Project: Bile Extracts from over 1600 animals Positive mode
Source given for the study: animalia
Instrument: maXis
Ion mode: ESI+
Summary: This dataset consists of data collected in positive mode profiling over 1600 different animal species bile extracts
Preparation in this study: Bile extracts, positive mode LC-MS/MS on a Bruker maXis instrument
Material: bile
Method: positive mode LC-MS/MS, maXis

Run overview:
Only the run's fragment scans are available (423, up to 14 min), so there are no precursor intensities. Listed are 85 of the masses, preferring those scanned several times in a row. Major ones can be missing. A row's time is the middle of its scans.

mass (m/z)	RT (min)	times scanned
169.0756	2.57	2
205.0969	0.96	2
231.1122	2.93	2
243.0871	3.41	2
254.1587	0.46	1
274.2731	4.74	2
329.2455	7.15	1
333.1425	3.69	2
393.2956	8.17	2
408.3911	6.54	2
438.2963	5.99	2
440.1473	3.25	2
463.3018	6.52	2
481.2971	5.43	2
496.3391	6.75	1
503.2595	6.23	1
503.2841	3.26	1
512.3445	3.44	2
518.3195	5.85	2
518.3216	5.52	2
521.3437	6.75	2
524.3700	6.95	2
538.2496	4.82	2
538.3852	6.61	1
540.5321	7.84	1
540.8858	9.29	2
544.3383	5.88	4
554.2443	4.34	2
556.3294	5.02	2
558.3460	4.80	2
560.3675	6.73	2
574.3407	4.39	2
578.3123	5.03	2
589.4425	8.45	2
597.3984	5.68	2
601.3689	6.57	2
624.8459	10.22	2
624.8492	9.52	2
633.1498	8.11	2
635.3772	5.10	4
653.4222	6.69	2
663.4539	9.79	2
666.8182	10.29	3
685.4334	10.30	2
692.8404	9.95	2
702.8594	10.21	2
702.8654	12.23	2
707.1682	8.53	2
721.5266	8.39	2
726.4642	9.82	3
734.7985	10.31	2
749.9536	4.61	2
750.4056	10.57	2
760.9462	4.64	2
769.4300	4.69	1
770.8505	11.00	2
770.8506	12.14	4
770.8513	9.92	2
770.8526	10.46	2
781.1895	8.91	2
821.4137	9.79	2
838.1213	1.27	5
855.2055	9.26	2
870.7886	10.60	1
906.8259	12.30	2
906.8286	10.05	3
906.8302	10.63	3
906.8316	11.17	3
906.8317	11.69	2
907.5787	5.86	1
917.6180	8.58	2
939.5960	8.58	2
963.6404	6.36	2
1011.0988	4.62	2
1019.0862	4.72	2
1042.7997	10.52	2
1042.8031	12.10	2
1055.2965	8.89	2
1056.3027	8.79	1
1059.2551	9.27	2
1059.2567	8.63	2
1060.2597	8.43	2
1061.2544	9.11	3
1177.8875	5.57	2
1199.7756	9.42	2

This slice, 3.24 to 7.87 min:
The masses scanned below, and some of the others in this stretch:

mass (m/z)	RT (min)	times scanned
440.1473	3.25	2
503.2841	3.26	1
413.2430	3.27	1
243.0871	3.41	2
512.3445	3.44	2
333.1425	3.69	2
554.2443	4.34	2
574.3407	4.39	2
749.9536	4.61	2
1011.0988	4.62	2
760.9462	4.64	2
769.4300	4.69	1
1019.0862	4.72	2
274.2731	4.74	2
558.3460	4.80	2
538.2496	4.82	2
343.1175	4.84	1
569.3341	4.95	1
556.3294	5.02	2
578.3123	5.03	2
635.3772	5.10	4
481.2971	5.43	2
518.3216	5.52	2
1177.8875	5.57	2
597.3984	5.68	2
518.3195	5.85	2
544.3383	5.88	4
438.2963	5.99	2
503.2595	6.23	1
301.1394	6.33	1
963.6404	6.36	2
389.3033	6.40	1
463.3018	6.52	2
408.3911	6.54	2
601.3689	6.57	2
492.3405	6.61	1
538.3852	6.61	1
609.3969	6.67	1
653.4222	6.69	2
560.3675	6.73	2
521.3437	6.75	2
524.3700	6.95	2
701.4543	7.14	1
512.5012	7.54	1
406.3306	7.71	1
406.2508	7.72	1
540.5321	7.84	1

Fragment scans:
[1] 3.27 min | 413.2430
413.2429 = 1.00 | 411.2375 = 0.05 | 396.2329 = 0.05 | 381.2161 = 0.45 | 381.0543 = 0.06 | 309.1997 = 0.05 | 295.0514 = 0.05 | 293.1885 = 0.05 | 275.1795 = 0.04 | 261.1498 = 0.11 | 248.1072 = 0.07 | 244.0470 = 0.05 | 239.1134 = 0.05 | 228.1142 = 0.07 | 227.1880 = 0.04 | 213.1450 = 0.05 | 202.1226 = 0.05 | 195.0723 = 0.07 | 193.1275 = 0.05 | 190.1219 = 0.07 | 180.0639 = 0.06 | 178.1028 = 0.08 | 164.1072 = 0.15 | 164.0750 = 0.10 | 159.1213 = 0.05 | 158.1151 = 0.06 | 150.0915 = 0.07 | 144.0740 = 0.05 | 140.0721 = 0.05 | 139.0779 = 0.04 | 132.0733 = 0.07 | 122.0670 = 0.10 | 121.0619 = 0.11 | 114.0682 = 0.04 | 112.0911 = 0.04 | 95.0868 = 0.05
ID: Neutral losses: CH4O to 381.2161. Best ion formula, uncertain: C24H33N2O4+.

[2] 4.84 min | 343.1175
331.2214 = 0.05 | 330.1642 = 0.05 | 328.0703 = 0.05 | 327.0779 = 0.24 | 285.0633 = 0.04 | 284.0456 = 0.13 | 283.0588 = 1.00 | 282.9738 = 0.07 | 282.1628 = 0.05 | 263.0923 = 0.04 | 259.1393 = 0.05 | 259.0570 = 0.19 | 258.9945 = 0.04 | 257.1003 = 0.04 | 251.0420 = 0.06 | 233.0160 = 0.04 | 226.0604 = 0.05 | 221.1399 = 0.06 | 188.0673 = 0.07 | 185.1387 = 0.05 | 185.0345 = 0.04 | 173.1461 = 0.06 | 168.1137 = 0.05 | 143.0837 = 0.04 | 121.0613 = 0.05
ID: Best ion formula, uncertain: C19H19O6+.

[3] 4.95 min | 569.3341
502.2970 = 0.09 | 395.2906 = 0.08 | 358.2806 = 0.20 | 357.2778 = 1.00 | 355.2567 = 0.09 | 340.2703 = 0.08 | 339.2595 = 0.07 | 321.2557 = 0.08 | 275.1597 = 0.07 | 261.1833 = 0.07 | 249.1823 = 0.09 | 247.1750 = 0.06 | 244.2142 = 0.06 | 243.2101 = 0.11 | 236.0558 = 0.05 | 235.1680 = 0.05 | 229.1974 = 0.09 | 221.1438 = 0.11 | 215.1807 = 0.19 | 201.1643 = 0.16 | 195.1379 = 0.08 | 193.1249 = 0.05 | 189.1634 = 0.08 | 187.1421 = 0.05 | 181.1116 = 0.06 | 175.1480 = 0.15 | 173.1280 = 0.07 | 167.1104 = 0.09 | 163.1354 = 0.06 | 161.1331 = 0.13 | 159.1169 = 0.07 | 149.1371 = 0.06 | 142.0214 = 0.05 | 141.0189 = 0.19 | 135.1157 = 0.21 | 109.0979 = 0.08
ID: Tentatively CC(CCC(=O)O)C1CCC2C3C(O)CC4CC(OC5OC(C(=O)O)C(O)C(O)C5O)CCC4(C)C3CCC12C or a related isomer (C30H48O10, [M+H]+). Likely class: Steroids and steroid derivatives.

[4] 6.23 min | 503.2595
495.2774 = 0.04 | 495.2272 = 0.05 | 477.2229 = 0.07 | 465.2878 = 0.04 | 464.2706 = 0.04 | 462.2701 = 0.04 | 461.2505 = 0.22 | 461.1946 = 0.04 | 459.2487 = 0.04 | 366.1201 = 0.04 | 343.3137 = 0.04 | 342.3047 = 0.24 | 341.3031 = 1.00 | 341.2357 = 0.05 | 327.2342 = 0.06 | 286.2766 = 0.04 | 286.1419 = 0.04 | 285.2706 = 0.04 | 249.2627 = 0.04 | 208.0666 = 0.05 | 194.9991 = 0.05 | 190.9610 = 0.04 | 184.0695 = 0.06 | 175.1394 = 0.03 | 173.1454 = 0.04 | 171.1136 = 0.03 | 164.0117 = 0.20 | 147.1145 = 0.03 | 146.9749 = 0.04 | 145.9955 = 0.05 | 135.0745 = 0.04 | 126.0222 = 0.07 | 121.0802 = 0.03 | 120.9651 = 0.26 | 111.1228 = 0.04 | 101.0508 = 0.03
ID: Neutral losses: C2H2O to 461.2505. Ion formula C26H40NaO8+; adduct and structure open. This scan alone may not settle the call. Much of the strong signal is not assigned to this ion.

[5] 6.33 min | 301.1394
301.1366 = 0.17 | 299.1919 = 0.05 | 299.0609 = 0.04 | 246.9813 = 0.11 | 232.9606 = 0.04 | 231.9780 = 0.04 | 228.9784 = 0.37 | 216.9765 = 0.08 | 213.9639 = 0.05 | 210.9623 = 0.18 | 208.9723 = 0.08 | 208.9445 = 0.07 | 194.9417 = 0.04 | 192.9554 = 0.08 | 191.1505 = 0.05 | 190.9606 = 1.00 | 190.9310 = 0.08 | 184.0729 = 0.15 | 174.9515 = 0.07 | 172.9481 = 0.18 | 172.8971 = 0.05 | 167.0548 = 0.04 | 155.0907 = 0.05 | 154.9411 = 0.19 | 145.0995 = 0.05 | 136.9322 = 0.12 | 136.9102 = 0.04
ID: Best ion formula, uncertain: C16H22NaO4+. Another ion of the same compound would help confirm this. Much of the strong signal is not assigned to this ion.

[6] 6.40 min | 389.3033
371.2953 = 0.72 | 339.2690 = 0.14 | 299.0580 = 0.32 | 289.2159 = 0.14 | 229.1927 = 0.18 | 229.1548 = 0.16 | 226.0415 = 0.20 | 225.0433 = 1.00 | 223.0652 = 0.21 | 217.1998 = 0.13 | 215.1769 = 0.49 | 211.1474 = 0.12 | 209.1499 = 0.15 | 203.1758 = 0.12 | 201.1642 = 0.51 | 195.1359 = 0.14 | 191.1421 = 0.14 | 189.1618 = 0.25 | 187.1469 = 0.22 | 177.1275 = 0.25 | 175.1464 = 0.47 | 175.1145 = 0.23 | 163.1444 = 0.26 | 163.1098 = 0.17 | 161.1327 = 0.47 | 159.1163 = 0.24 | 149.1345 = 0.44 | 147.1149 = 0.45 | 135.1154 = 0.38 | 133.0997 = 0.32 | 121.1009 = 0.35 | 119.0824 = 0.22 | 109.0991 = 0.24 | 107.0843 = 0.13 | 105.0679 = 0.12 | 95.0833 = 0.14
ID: Ion formula C25H41O3+; adduct and structure open. This scan alone may not settle the call. Much of the strong signal is not assigned to this ion.

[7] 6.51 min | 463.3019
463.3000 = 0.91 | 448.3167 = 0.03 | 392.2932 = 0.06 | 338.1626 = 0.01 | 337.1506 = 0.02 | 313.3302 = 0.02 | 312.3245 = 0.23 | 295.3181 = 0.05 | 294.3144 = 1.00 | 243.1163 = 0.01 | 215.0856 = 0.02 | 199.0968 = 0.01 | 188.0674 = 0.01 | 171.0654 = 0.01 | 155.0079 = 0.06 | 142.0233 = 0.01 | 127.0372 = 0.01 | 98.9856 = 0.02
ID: Ion formula C25H44NaO6+; adduct and structure open. Another ion of the same compound would help confirm this.

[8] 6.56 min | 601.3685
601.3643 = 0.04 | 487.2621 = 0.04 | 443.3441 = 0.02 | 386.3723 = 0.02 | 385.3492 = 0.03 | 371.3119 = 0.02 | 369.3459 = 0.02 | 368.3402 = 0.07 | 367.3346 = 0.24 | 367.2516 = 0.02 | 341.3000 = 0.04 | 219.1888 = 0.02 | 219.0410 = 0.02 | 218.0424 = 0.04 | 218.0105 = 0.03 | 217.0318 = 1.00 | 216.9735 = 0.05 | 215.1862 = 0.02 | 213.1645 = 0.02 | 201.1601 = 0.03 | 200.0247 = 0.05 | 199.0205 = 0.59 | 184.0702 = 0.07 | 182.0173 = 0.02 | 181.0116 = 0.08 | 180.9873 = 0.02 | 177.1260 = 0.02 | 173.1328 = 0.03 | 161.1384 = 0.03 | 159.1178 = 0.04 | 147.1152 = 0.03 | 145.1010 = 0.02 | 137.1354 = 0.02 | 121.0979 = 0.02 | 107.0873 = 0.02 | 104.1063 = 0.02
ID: Fragments: 217.0318 C6H10NaO7+, 199.0205 C6H8NaO6+. Likely formula C33H54O8 ([M+Na]+, ion C33H54NaO8+). Likely class: Steroids and steroid derivatives.

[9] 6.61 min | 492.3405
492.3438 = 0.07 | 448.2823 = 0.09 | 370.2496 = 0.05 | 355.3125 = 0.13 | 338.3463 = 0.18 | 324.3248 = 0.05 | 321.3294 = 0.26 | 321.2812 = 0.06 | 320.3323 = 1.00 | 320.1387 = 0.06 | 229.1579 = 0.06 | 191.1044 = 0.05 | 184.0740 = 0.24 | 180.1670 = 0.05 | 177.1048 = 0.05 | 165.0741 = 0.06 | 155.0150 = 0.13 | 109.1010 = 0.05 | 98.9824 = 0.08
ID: Probably LPE O-20:2, C25H50NO6P, as [M+H]+.

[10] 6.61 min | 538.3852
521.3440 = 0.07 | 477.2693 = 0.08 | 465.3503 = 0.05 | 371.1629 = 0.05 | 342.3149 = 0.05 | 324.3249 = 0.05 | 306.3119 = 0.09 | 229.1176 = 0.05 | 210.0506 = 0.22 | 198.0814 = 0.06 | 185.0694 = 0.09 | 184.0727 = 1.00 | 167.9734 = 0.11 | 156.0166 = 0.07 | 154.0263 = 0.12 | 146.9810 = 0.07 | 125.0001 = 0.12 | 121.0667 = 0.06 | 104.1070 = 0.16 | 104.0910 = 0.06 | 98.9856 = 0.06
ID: Likely formula C27H56NO7P ([M+H]+, ion C27H57NO7P+). Likely class: Glycerophospholipids.

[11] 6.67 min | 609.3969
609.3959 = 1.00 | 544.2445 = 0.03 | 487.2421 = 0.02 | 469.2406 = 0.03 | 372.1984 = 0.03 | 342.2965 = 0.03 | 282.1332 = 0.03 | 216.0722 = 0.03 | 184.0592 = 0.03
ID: Best ion formula, uncertain: C34H57O9+. This scan alone may not settle the call.

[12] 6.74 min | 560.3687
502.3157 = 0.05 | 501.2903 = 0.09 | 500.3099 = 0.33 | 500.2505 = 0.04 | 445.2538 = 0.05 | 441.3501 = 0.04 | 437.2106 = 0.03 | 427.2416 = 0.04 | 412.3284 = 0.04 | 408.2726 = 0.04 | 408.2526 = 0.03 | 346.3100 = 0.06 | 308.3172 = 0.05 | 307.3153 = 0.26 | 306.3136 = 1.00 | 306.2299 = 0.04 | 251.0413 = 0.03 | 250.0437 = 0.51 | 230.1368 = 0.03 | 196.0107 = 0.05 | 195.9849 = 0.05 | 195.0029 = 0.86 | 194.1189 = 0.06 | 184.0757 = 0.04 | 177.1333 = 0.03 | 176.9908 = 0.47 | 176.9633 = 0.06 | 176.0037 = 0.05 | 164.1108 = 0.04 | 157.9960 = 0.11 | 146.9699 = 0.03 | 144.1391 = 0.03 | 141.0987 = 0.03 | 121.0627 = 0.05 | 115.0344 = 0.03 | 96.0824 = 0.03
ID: Tentatively the lipid LPC 19:0 (C27H56NO7P, [M+Na]+). This scan alone may not settle the call.

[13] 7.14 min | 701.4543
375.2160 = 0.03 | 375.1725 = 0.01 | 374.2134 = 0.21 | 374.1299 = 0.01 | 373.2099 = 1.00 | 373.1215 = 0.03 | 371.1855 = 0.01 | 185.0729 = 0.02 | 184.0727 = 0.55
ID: Tentatively the lipid PC 27:1;O (C35H68NO9P, [M+Na]+). The selected precursor is its M+1 isotope peak.

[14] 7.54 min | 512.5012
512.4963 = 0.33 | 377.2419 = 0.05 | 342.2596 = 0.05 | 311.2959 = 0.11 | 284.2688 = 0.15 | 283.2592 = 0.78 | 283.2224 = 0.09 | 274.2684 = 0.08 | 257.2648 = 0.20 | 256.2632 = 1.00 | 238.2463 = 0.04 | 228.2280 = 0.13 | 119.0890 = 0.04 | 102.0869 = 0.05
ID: Ion formula C32H66NO3+; adduct and structure open. This scan alone may not settle the call.

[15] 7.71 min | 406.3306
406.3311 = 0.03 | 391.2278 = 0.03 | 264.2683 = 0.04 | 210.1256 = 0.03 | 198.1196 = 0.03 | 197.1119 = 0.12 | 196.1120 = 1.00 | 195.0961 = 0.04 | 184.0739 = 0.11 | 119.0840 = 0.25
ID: Formula candidates: C25H44NO3+ 0.54. If right, neutral C25H43NO3, [M+H]+.

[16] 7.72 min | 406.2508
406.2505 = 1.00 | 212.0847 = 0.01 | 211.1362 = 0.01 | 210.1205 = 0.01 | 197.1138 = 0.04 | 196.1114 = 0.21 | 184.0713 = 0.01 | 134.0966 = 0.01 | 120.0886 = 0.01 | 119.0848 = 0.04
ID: [M+H]+ of C30H31N, probably diAMS, CC(C)(c1ccccc1)c1ccc(Nc2ccc(C(C)(C)c3ccccc3)cc2)cc1. Likely class: Benzene and substituted derivatives.
Possible structures for C30H31N [M+H]+ (probability): 0.82 diAMS, CC(C)(c1ccccc1)c1ccc(Nc2ccc(C(C)(C)c3ccccc3)cc2)cc1; 0.18 none of these

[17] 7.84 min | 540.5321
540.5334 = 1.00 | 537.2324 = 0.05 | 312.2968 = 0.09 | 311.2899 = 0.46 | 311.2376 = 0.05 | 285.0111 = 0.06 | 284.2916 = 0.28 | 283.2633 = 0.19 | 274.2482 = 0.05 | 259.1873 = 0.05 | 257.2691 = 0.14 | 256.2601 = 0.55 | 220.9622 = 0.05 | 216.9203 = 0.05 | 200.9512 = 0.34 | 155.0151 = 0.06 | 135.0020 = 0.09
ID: Best ion formula, uncertain: C34H70NO3+. This scan alone may not settle the call. Much of the strong signal is not assigned to this ion.

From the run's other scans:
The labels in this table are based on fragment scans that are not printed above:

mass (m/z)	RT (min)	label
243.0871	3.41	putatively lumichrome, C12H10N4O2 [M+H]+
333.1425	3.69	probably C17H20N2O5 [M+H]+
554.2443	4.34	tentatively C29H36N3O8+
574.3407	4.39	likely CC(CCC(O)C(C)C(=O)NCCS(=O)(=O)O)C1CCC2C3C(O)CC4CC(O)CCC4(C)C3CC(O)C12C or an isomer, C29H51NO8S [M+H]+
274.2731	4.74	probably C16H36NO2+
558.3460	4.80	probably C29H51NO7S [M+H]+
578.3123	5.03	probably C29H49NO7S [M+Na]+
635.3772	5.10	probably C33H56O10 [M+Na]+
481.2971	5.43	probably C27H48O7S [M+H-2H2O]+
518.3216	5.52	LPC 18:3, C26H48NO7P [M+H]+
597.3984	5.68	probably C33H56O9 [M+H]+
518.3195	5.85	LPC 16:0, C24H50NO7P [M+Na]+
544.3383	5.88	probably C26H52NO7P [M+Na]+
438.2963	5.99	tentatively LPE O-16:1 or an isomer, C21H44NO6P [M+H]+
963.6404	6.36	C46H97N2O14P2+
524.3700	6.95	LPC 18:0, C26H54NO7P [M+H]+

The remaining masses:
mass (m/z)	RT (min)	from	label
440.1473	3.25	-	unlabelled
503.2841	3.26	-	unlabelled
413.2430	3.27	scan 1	tentatively C24H33N2O4+
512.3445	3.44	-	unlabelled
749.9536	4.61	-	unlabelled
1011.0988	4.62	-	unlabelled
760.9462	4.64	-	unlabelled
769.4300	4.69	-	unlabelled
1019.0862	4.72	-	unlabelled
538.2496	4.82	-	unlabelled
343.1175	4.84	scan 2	tentatively C19H19O6+
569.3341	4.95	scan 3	tentatively CC(CCC(=O)O)C1CCC2C3C(O)CC4CC(OC5OC(C(=O)O)C(O)C(O)C5O)CCC4(C)C3CCC12C or an isomer, C30H48O10 [M+H]+
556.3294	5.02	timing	probably [M+H]+ of the molecule that gives 578.3123 (C29H49NO7S)
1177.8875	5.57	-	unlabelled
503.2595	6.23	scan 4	probably C26H40NaO8+ (the spectrum may be mixed)
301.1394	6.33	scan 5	tentatively C16H22NaO4+ (the spectrum may be mixed)
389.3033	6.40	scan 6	probably C25H41O3+ (the spectrum may be mixed)
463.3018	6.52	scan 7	probably C25H44NaO6+
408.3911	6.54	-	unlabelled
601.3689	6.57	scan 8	probably C33H54O8 [M+Na]+
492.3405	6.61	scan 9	likely LPE O-20:2, C25H50NO6P [M+H]+
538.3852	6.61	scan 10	probably C27H56NO7P [M+H]+
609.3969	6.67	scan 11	tentatively C34H57O9+
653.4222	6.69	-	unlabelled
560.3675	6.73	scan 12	tentatively LPC 19:0, C27H56NO7P [M+Na]+
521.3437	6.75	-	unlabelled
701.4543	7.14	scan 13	perhaps an isotope peak of C35H68NNaO9P+
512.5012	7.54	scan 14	probably C32H66NO3+
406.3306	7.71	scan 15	unlabelled
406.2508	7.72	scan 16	likely diAMS, C30H31N [M+H]+, usually a lab contaminant
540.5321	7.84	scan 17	tentatively C34H70NO3+ (the spectrum may be mixed)

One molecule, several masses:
- At 5.03 min, 2 masses probably come from one molecule, C29H49NO7S: 578.3123 [M+Na]+ and 556.3294 [M+H]+.